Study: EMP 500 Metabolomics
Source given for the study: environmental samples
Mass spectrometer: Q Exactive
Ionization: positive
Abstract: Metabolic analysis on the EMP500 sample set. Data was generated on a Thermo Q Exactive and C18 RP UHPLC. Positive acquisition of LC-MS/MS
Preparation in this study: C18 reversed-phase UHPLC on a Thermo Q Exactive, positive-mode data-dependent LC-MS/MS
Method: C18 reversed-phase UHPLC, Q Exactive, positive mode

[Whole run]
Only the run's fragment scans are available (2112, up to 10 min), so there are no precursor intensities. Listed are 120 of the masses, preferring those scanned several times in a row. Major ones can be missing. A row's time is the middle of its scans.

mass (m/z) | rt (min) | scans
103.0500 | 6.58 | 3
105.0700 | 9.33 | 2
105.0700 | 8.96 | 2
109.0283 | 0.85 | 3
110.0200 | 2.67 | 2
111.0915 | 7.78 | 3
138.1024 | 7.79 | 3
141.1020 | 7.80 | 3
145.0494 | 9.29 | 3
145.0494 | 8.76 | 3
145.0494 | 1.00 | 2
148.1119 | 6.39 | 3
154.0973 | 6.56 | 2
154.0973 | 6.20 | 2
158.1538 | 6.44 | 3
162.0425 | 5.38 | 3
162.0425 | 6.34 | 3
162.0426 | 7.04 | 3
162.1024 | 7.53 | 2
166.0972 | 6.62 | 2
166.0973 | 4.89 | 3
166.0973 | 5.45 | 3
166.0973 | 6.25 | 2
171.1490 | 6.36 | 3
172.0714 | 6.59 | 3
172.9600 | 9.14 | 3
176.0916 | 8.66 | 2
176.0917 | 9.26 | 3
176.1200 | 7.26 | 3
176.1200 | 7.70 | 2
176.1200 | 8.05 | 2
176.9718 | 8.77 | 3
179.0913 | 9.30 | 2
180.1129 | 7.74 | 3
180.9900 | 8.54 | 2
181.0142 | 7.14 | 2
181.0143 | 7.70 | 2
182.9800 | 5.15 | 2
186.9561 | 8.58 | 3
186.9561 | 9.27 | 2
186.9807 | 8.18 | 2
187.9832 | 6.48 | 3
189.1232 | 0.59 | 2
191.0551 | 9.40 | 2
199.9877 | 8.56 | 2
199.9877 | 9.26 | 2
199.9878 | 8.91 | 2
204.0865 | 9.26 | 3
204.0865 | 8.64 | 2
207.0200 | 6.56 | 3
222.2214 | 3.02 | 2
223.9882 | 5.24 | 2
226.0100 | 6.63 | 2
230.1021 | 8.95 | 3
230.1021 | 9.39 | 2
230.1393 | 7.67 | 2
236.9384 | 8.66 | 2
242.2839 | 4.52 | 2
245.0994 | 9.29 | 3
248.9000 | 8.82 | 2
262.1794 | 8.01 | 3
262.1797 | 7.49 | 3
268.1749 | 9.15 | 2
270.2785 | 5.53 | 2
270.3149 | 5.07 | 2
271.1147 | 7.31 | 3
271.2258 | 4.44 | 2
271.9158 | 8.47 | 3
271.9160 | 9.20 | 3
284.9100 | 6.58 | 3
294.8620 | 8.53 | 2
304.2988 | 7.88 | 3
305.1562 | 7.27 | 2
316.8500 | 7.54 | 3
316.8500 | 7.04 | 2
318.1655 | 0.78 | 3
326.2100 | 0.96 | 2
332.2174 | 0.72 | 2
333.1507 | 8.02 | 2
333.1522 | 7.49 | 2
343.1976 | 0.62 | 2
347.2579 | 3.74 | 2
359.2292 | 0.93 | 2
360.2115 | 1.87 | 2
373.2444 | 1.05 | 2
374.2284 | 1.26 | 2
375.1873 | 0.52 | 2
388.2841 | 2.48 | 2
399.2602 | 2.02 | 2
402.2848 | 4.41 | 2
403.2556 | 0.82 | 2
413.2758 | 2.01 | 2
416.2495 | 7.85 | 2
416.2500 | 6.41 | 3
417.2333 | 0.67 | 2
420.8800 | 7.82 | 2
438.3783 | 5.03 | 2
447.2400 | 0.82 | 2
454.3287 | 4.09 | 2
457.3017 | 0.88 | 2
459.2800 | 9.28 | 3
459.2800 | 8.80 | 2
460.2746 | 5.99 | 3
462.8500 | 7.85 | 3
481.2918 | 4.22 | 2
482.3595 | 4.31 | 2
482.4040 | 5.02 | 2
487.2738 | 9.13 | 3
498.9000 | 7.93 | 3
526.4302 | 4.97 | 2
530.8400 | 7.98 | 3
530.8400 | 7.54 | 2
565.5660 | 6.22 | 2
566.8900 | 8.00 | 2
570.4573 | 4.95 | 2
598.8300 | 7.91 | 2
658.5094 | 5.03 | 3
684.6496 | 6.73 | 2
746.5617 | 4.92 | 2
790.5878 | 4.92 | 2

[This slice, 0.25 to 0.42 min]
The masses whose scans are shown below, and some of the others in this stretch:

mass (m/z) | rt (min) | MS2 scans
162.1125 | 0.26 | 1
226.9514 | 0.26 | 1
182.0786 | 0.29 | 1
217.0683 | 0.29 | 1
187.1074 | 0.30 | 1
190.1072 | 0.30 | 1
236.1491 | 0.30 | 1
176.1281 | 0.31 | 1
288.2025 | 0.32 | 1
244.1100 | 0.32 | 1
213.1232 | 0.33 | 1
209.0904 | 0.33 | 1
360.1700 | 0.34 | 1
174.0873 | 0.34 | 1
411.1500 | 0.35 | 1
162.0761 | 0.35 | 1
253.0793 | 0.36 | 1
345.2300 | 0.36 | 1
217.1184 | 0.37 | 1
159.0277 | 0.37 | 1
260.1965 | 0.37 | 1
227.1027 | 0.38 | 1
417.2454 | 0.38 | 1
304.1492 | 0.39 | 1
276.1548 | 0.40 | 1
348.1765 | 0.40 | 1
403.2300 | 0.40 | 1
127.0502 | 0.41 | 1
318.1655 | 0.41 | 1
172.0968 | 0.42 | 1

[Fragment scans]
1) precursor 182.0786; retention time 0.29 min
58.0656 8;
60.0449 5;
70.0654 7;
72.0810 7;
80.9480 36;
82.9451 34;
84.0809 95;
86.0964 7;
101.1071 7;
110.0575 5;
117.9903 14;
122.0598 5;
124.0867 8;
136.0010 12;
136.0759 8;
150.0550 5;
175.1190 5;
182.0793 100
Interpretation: The ion is C7H13NNaO3+. This scan alone may not settle the call.

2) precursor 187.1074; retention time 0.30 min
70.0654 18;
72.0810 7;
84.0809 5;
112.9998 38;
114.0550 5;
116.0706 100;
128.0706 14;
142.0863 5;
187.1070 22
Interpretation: Likely formula C8H14N2O3 ([M+H]+, ion C8H15N2O3+). (p = 0.94). Likely class: Carboxylic acids and derivatives.
Possible structures for C8H14N2O3 [M+H]+ (probability):
  Alanyl-proline, CC(N)C(=O)N1CCCC1C(=O)O 0.47
  1-[2-(methylamino)acetyl]pyrrolidine-2-carboxylic acid, CNCC(=O)N1CCCC1C(=O)O 0.04
  not listed 0.49
Peak assignments:
  m/z 70.0654 C4H8N+
  m/z 72.0810 C4H10N+
  m/z 84.0809 C5H10N+
  m/z 114.0550 C5H8NO2+
  m/z 116.0706 C5H10NO2+
  m/z 128.0706 C6H10NO2+
  m/z 142.0863 C7H12NO2+
  m/z 187.1070 precursor

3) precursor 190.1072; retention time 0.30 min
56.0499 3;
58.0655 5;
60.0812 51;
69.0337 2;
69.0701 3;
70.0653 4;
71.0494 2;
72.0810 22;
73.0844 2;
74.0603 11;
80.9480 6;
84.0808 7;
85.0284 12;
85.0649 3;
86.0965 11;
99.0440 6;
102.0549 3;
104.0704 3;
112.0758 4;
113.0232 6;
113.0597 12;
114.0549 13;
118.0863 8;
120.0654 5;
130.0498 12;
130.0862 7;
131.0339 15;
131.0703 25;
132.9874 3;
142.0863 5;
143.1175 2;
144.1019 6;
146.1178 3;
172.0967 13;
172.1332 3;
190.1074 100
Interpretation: The ion is C8H16NO4+. (p = 1.00).
Peak assignments:
  m/z 56.0499 C3H6N+
  m/z 58.0655 C3H8N+
  m/z 60.0812 C3H10N+
  m/z 69.0337 C4H5O+
  m/z 69.0701 C5H9+
  m/z 70.0653 C4H8N+
  m/z 71.0494 C4H7O+
  m/z 72.0810 C4H10N+
  m/z 74.0603 C3H8NO+
  m/z 84.0808 C5H10N+
  m/z 85.0284 C4H5O2+
  m/z 85.0649 C5H9O+
  m/z 86.0965 C5H12N+
  m/z 99.0440 C5H7O2+
  m/z 102.0549 C4H8NO2+
  m/z 104.0704 C4H10NO2+
  m/z 112.0758 C6H10NO+
  m/z 113.0232 C5H5O3+
  m/z 113.0597 C6H9O2+
  m/z 114.0549 C5H8NO2+
  m/z 118.0863 C5H12NO2+
  m/z 120.0654 C4H10NO3+
  m/z 130.0498 C5H8NO3+
  m/z 130.0862 C6H12NO2+
  m/z 131.0339 C5H7O4+
  m/z 131.0703 C6H11O3+
  m/z 142.0863 C7H12NO2+
  m/z 144.1019 C7H14NO2+
  m/z 146.1178 C7H16NO2+
  m/z 172.0967 C8H14NO3+
  m/z 190.1074 precursor

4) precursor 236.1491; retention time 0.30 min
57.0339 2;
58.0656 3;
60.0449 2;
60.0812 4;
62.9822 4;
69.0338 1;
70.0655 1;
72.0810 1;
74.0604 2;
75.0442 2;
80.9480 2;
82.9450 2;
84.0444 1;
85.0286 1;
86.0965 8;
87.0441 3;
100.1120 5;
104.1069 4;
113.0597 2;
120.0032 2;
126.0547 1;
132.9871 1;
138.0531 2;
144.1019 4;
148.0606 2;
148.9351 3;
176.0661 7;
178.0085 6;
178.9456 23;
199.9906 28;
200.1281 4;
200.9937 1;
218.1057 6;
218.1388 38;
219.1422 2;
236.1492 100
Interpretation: Likely formula C10H21NO5 ([M+H]+, ion C10H22NO5+).

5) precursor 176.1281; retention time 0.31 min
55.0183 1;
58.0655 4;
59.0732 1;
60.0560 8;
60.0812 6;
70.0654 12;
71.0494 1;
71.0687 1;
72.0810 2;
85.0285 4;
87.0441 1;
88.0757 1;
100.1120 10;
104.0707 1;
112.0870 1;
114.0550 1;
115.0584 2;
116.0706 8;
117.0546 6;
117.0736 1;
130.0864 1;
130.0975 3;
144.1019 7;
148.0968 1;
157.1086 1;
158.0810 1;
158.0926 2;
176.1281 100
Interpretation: The ion is C8H18NO3+. (p = 1.00).
Peak assignments:
  m/z 55.0183 C3H3O+
  m/z 58.0655 C3H8N+
  m/z 60.0812 C3H10N+
  m/z 70.0654 C4H8N+
  m/z 71.0494 C4H7O+
  m/z 72.0810 C4H10N+
  m/z 85.0285 C4H5O2+
  m/z 87.0441 C4H7O2+
  m/z 88.0757 C4H10NO+
  m/z 100.1120 C6H14N+
  m/z 104.0707 C4H10NO2+
  m/z 114.0550 C5H8NO2+
  m/z 116.0706 C5H10NO2+
  m/z 117.0546 C5H9O3+
  m/z 130.0864 C6H12NO2+
  m/z 144.1019 C7H14NO2+
  m/z 148.0968 C6H14NO3+
  m/z 176.1281 precursor

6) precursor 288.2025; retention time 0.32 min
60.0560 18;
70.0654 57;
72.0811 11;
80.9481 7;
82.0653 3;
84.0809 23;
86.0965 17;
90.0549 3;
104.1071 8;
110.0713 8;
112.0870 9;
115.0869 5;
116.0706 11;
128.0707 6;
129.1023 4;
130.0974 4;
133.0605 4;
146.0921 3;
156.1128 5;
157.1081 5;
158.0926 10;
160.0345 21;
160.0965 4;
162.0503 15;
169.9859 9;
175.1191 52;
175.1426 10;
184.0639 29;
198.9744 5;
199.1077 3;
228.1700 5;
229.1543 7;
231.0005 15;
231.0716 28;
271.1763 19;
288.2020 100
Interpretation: Tentatively isoleucylarginine, CCC(C)C(N)C(=O)NC(CCCN=C(N)N)C(=O)O or a related isomer (C12H25N5O3, [M+H]+). (p = 0.58). Likely class: Carboxylic acids and derivatives.
Peak assignments:
  m/z 70.0654 C4H8N+
  m/z 72.0811 C4H10N+
  m/z 82.0653 C5H8N+
  m/z 84.0809 C5H10N+
  m/z 86.0965 C5H12N+
  m/z 90.0549 C3H8NO2+
  m/z 104.1071 C5H14NO+
  m/z 110.0713 C5H8N3+
  m/z 112.0870 C5H10N3+
  m/z 115.0869 C5H11N2O+
  m/z 116.0706 C5H10NO2+
  m/z 128.0707 C6H10NO2+
  m/z 129.1023 C6H13N2O+
  m/z 130.0974 C5H12N3O+
  m/z 133.0605 C4H9N2O3+
  m/z 146.0921 C5H12N3O2+
  m/z 156.1128 C7H14N3O+
  m/z 157.1081 C6H13N4O+
  m/z 158.0926 C6H12N3O2+
  m/z 160.0965 C7H14NO3+
  m/z 175.1191 C6H15N4O2+
  m/z 199.1077 C9H15N2O3+
  m/z 228.1700 C11H22N3O2+
  m/z 229.1543 C11H21N2O3+
  m/z 271.1763 C12H23N4O3+
  m/z 288.2020 precursor

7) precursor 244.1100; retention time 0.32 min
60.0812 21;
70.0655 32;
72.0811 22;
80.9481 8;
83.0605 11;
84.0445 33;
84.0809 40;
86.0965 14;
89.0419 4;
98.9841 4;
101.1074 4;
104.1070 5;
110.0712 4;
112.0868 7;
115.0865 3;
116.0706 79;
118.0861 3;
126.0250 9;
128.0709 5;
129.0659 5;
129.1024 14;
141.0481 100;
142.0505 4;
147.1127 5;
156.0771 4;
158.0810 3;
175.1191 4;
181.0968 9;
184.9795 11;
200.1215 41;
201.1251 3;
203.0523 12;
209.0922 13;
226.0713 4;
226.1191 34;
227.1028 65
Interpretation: Neutral losses: CO2 to 200.1215. Low-mass fragments fit 129.1024 C6H13N2O+, 116.0706 C5H10NO2+, 112.0868 C5H10N3+, 86.0965 C5H12N+, 84.0809 C5H10N+, 84.0445 C4H6NO+, 83.0605 C4H7N2+, 72.0811 C4H10N+, 70.0655 C4H8N+, 60.0812 C3H10N+.

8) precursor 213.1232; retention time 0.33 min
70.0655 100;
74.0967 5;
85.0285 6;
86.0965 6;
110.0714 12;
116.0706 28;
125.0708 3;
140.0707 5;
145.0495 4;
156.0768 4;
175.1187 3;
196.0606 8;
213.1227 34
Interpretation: Likely formula C10H16N2O3 ([M+H]+, ion C10H17N2O3+). (p = 0.95). Likely class: Carboxylic acids and derivatives.
Possible structures for C10H16N2O3 [M+H]+ (probability):
  Pro-Pro, O=C(O)C1CCCN1C(=O)C1CCCN1 0.41
  not listed 0.59
Peak assignments:
  m/z 70.0655 C4H8N+
  m/z 74.0967 C4H12N+
  m/z 85.0285 C4H5O2+
  m/z 86.0965 C5H12N+
  m/z 116.0706 C5H10NO2+
  m/z 140.0707 C7H10NO2+
  m/z 213.1227 precursor

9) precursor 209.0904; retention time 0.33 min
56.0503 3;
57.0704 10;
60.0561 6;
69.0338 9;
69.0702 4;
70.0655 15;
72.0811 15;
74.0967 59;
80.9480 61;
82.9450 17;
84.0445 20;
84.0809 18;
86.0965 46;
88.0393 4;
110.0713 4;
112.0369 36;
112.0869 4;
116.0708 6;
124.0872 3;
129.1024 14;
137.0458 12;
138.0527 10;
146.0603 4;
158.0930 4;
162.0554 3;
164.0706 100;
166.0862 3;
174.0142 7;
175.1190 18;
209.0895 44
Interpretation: Tentative composition C8H14N2NaO3+. This ion alone may not settle the call. (p = 0.56).
Peak assignments:
  m/z 57.0704 C4H9+
  m/z 69.0338 C4H5O+
  m/z 69.0702 C5H9+
  m/z 70.0655 C4H8N+
  m/z 72.0811 C4H10N+
  m/z 74.0967 C4H12N+
  m/z 84.0445 C4H6NO+
  m/z 84.0809 C5H10N+
  m/z 86.0965 C5H12N+
  m/z 112.0369 C3H7NNaO2+
  m/z 116.0708 C5H10NO2+
  m/z 129.1024 C6H13N2O+
  m/z 138.0527 C5H9NNaO2+
  m/z 209.0895 precursor

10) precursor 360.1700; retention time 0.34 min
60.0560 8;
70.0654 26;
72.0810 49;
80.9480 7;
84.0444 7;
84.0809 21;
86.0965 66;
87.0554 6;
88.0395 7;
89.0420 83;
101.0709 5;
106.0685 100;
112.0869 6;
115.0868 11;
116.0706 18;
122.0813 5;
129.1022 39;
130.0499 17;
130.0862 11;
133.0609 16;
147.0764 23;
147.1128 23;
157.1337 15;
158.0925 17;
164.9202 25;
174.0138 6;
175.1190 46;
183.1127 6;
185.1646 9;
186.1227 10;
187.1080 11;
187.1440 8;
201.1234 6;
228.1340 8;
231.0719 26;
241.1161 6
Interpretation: Candidate ion formulas, none certain: C14H26N5O4S+, score 0.09. Low-mass fragments fit 158.0925 C6H12N3O2+, 157.1337 C8H17N2O+, 147.1128 C6H15N2O2+, 147.0764 C5H11N2O3+, 130.0862 C6H12NO2+, 130.0499 C5H8NO3+, 129.1022 C6H13N2O+, 122.0813 C4H12NO3+, 116.0706 C5H10NO2+, 115.0868 C5H11N2O+, 112.0869 C5H10N3+, 101.0709 C4H9N2O+, 88.0395 C3H6NO2+, 87.0554 C3H7N2O+, 86.0965 C5H12N+, 84.0809 C5H10N+, 84.0444 C4H6NO+, 72.0810 C4H10N+, 70.0654 C4H8N+.

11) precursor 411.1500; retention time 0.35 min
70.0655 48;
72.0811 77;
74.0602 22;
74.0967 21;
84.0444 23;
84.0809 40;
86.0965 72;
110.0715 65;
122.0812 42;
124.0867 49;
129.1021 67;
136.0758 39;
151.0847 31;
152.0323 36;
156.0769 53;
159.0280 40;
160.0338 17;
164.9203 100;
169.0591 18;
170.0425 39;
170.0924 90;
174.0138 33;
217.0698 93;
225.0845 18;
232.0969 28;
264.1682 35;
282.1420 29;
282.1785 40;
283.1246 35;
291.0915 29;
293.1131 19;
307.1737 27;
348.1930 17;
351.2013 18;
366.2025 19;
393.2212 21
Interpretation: Low-mass fragments fit 136.0758 C8H10NO+, 129.1021 C6H13N2O+, 124.0867 C6H10N3+, 122.0812 C4H12NO3+, 86.0965 C5H12N+, 84.0809 C5H10N+, 84.0444 C4H6NO+, 74.0967 C4H12N+, 74.0602 C3H8NO+, 72.0811 C4H10N+, 70.0655 C4H8N+.

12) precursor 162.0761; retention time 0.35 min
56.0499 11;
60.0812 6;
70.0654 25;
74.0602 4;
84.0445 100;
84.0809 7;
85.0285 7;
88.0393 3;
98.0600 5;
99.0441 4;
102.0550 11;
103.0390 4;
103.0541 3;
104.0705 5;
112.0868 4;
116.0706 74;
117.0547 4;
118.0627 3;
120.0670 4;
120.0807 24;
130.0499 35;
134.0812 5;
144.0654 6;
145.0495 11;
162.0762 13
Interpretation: Likely formula C6H11NO4 ([M+H]+, ion C6H12NO4+). (p = 0.94).
Possible structures for C6H11NO4 [M+H]+ (probability):
  Glutamic acid gamma methyl ester, COC(=O)CCC(N)C(=O)O 0.11
  Aminoadipate, NC(CCCC(=O)O)C(=O)O 0.06
  not listed 0.83
Peak assignments:
  m/z 56.0499 C3H6N+
  m/z 60.0812 C3H10N+
  m/z 70.0654 C4H8N+
  m/z 74.0602 C3H8NO+
  m/z 84.0445 C4H6NO+
  m/z 84.0809 C5H10N+
  m/z 85.0285 C4H5O2+
  m/z 98.0600 C5H8NO+
  m/z 102.0550 C4H8NO2+
  m/z 104.0705 C4H10NO2+
  m/z 116.0706 C5H10NO2+
  m/z 130.0499 C5H8NO3+
  m/z 134.0812 C5H12NO3+
  m/z 144.0654 C6H10NO3+
  m/z 145.0495 C6H9O4+
  m/z 162.0762 precursor

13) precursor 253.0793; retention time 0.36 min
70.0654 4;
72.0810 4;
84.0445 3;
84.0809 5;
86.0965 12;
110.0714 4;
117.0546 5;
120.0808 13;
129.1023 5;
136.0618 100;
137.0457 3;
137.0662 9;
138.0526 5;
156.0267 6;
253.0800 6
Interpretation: The ion is C9H14N2NaO5+. This ion alone may not settle the call.

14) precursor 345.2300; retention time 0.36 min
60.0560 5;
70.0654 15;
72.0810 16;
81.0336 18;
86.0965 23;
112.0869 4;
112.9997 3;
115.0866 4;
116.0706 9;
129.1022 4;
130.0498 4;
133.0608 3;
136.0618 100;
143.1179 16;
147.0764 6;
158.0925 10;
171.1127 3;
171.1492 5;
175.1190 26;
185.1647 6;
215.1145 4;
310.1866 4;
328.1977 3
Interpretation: Low-mass fragments fit 143.1179 C7H15N2O+, 136.0618 C5H6N5+, 116.0706 C5H10NO2+, 86.0965 C5H12N+, 81.0336 C5H5O+, 72.0810 C4H10N+, 70.0654 C4H8N+.

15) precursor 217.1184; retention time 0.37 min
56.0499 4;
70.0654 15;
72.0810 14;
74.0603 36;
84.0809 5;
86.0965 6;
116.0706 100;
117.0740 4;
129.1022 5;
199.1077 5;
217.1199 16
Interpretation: H-thr-pro-oh, C9H16N2O4, [M+H]+, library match (level 2). SMILES N1(C(=O)C(N)C(C)O)CCCC1C(=O)O. Class: Organic acids and derivatives / Carboxylic acids and derivatives.
Peak assignments:
  m/z 56.0499 C3H6N+
  m/z 70.0654 C4H8N+ pyrrolinium (proline/pyrrolidine immonium)
  m/z 72.0810 C4H10N+
  m/z 74.0603 C3H8NO+
  m/z 84.0809 C5H10N+
  m/z 86.0965 C5H12N+
  m/z 116.0706 C5H10NO2+
  m/z 129.1022 C6H13N2O+
  m/z 199.1077 C9H15N2O3+
  m/z 217.1199 precursor

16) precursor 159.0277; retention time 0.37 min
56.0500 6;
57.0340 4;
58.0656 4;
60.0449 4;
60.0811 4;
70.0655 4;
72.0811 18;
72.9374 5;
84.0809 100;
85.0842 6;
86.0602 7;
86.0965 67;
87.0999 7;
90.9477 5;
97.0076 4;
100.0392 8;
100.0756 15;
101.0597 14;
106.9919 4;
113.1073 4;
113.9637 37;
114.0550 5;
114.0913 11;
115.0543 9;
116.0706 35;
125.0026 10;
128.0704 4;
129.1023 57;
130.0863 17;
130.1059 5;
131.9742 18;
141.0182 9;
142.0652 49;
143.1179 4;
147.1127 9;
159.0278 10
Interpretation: Unknown.

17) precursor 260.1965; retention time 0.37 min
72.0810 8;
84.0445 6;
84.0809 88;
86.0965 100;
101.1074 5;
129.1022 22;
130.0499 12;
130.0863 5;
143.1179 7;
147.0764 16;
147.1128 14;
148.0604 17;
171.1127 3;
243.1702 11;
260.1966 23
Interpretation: Likely formula C12H25N3O3 ([M+H]+, ion C12H26N3O3+). (p = 0.99). Likely class: Carboxylic acids and derivatives.
Possible structures for C12H25N3O3 [M+H]+ (probability):
  isoleucyl-lysine, CCC(C)C(N)C(=O)NC(CCCCN)C(=O)O 0.17
  leucyllysine, CC(C)CC(N)C(=O)NC(CCCCN)C(=O)O 0.10
  H-Lys-Leu-OH, CC(C)CC(NC(=O)C(N)CCCCN)C(=O)O 0.04
  Lysyl-Isoleucine, CCC(C)C(NC(=O)C(N)CCCCN)C(=O)O 0.04
  not listed 0.65
Peak assignments:
  m/z 72.0810 C4H10N+
  m/z 84.0445 C4H6NO+
  m/z 84.0809 C5H10N+
  m/z 86.0965 C5H12N+
  m/z 101.1074 C5H13N2+
  m/z 129.1022 C6H13N2O+
  m/z 130.0499 C5H8NO3+
  m/z 130.0863 C6H12NO2+
  m/z 143.1179 C7H15N2O+
  m/z 147.0764 C5H11N2O3+
  m/z 147.1128 C6H15N2O2+
  m/z 243.1702 C12H23N2O3+
  m/z 260.1966 precursor

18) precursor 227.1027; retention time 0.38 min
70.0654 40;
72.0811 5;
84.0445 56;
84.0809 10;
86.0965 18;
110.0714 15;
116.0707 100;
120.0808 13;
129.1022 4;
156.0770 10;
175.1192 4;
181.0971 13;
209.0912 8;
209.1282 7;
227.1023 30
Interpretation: Formula C10H14N2O4, ion [M+H]+. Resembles PyroGlu-Pro (OC(=O)C1CCCN1C(=O)C1CCC(=O)N1) but not peak for peak; possibly an isomer. The spectrum does not separate it from carbidopa (CC(Cc1ccc(O)c(O)c1)(NN)C(=O)O). Class: Organic acids and derivatives / Carboxylic acids and derivatives.
Peak assignments:
  m/z 70.0654 C4H8N+
  m/z 84.0445 C4H6NO+
  m/z 84.0809 C5H10N+
  m/z 116.0707 C5H10NO2+
  m/z 181.0971 C9H13N2O2+
  m/z 209.0912 C10H13N2O3+
  m/z 227.1023 precursor

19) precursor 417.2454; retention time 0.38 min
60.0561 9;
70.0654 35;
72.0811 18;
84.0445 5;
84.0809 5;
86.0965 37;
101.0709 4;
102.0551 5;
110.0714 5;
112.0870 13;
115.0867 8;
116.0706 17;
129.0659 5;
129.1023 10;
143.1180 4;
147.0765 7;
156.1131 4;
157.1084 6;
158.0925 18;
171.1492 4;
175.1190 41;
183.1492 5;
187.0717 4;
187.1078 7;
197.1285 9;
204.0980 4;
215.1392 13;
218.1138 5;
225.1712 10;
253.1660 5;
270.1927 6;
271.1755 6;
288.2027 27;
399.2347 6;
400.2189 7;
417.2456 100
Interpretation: Tentatively isoleucylglutamylarginine, CCC(C)C(N)C(=O)NC(CCC(=O)O)C(=O)NC(CCCN=C(N)N)C(=O)O or a related isomer (C17H32N6O6, [M+H]+). (p = 0.52). Likely class: Polypeptides.
Peak assignments:
  m/z 70.0654 C4H8N+
  m/z 72.0811 C4H10N+
  m/z 84.0445 C4H6NO+
  m/z 84.0809 C5H10N+
  m/z 86.0965 C5H12N+
  m/z 101.0709 C4H9N2O+
  m/z 102.0551 C4H8NO2+
  m/z 110.0714 C5H8N3+
  m/z 112.0870 C5H10N3+
  m/z 115.0867 C5H11N2O+
  m/z 116.0706 C5H10NO2+
  m/z 129.0659 C5H9N2O2+
  m/z 129.1023 C6H13N2O+
  m/z 143.1180 C7H15N2O+
  m/z 147.0765 C5H11N2O3+
  m/z 156.1131 C7H14N3O+
  m/z 157.1084 C6H13N4O+
  m/z 158.0925 C6H12N3O2+
  m/z 171.1492 C9H19N2O+
  m/z 175.1190 C6H15N4O2+
  m/z 183.1492 C10H19N2O+
  m/z 187.1078 C8H15N2O3+
  m/z 197.1285 C10H17N2O2+
  m/z 204.0980 C7H14N3O4+
  m/z 215.1392 C10H19N2O3+
  m/z 218.1138 C8H16N3O4+
  m/z 225.1712 C11H21N4O+
  m/z 253.1660 C12H21N4O2+
  m/z 270.1927 C12H24N5O2+
  m/z 271.1755 C12H23N4O3+
  m/z 288.2027 C12H26N5O3+
  m/z 399.2347 C17H31N6O5+
  m/z 400.2189 C17H30N5O6+
  m/z 417.2456 precursor

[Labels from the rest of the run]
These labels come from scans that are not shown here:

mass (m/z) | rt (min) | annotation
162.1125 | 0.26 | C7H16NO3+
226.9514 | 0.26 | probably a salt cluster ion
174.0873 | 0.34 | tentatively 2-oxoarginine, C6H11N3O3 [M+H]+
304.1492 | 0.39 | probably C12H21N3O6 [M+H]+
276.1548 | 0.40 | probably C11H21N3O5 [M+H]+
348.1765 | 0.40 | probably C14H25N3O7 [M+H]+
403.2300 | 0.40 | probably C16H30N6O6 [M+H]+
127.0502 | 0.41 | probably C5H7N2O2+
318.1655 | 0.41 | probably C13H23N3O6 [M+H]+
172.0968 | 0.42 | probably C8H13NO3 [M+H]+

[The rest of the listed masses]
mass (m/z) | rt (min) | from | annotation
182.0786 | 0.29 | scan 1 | probably C7H13NNaO3+
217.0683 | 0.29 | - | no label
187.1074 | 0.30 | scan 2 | probably C8H14N2O3 [M+H]+
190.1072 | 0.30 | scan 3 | C8H16NO4+
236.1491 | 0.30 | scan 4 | probably C10H21NO5 [M+H]+
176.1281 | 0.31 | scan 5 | C8H18NO3+
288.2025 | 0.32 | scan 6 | tentatively isoleucylarginine or an isomer, C12H25N5O3 [M+H]+
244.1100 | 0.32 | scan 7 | no label
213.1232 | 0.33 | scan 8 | probably C10H16N2O3 [M+H]+
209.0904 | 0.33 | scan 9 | tentatively C8H14N2NaO3+
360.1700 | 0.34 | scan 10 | no label
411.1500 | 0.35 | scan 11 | no label
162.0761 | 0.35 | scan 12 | probably C6H11NO4 [M+H]+
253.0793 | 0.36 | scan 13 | probably C9H14N2NaO5+
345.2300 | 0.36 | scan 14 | no label
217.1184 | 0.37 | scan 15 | putatively H-thr-pro-oh, C9H16N2O4 [M+H]+
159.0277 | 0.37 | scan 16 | no label
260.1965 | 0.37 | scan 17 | probably C12H25N3O3 [M+H]+
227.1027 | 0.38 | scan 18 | tentatively PyroGlu-Pro or an isomer, C10H14N2O4 [M+H]+
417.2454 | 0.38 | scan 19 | tentatively isoleucylglutamylarginine or an isomer, C17H32N6O6 [M+H]+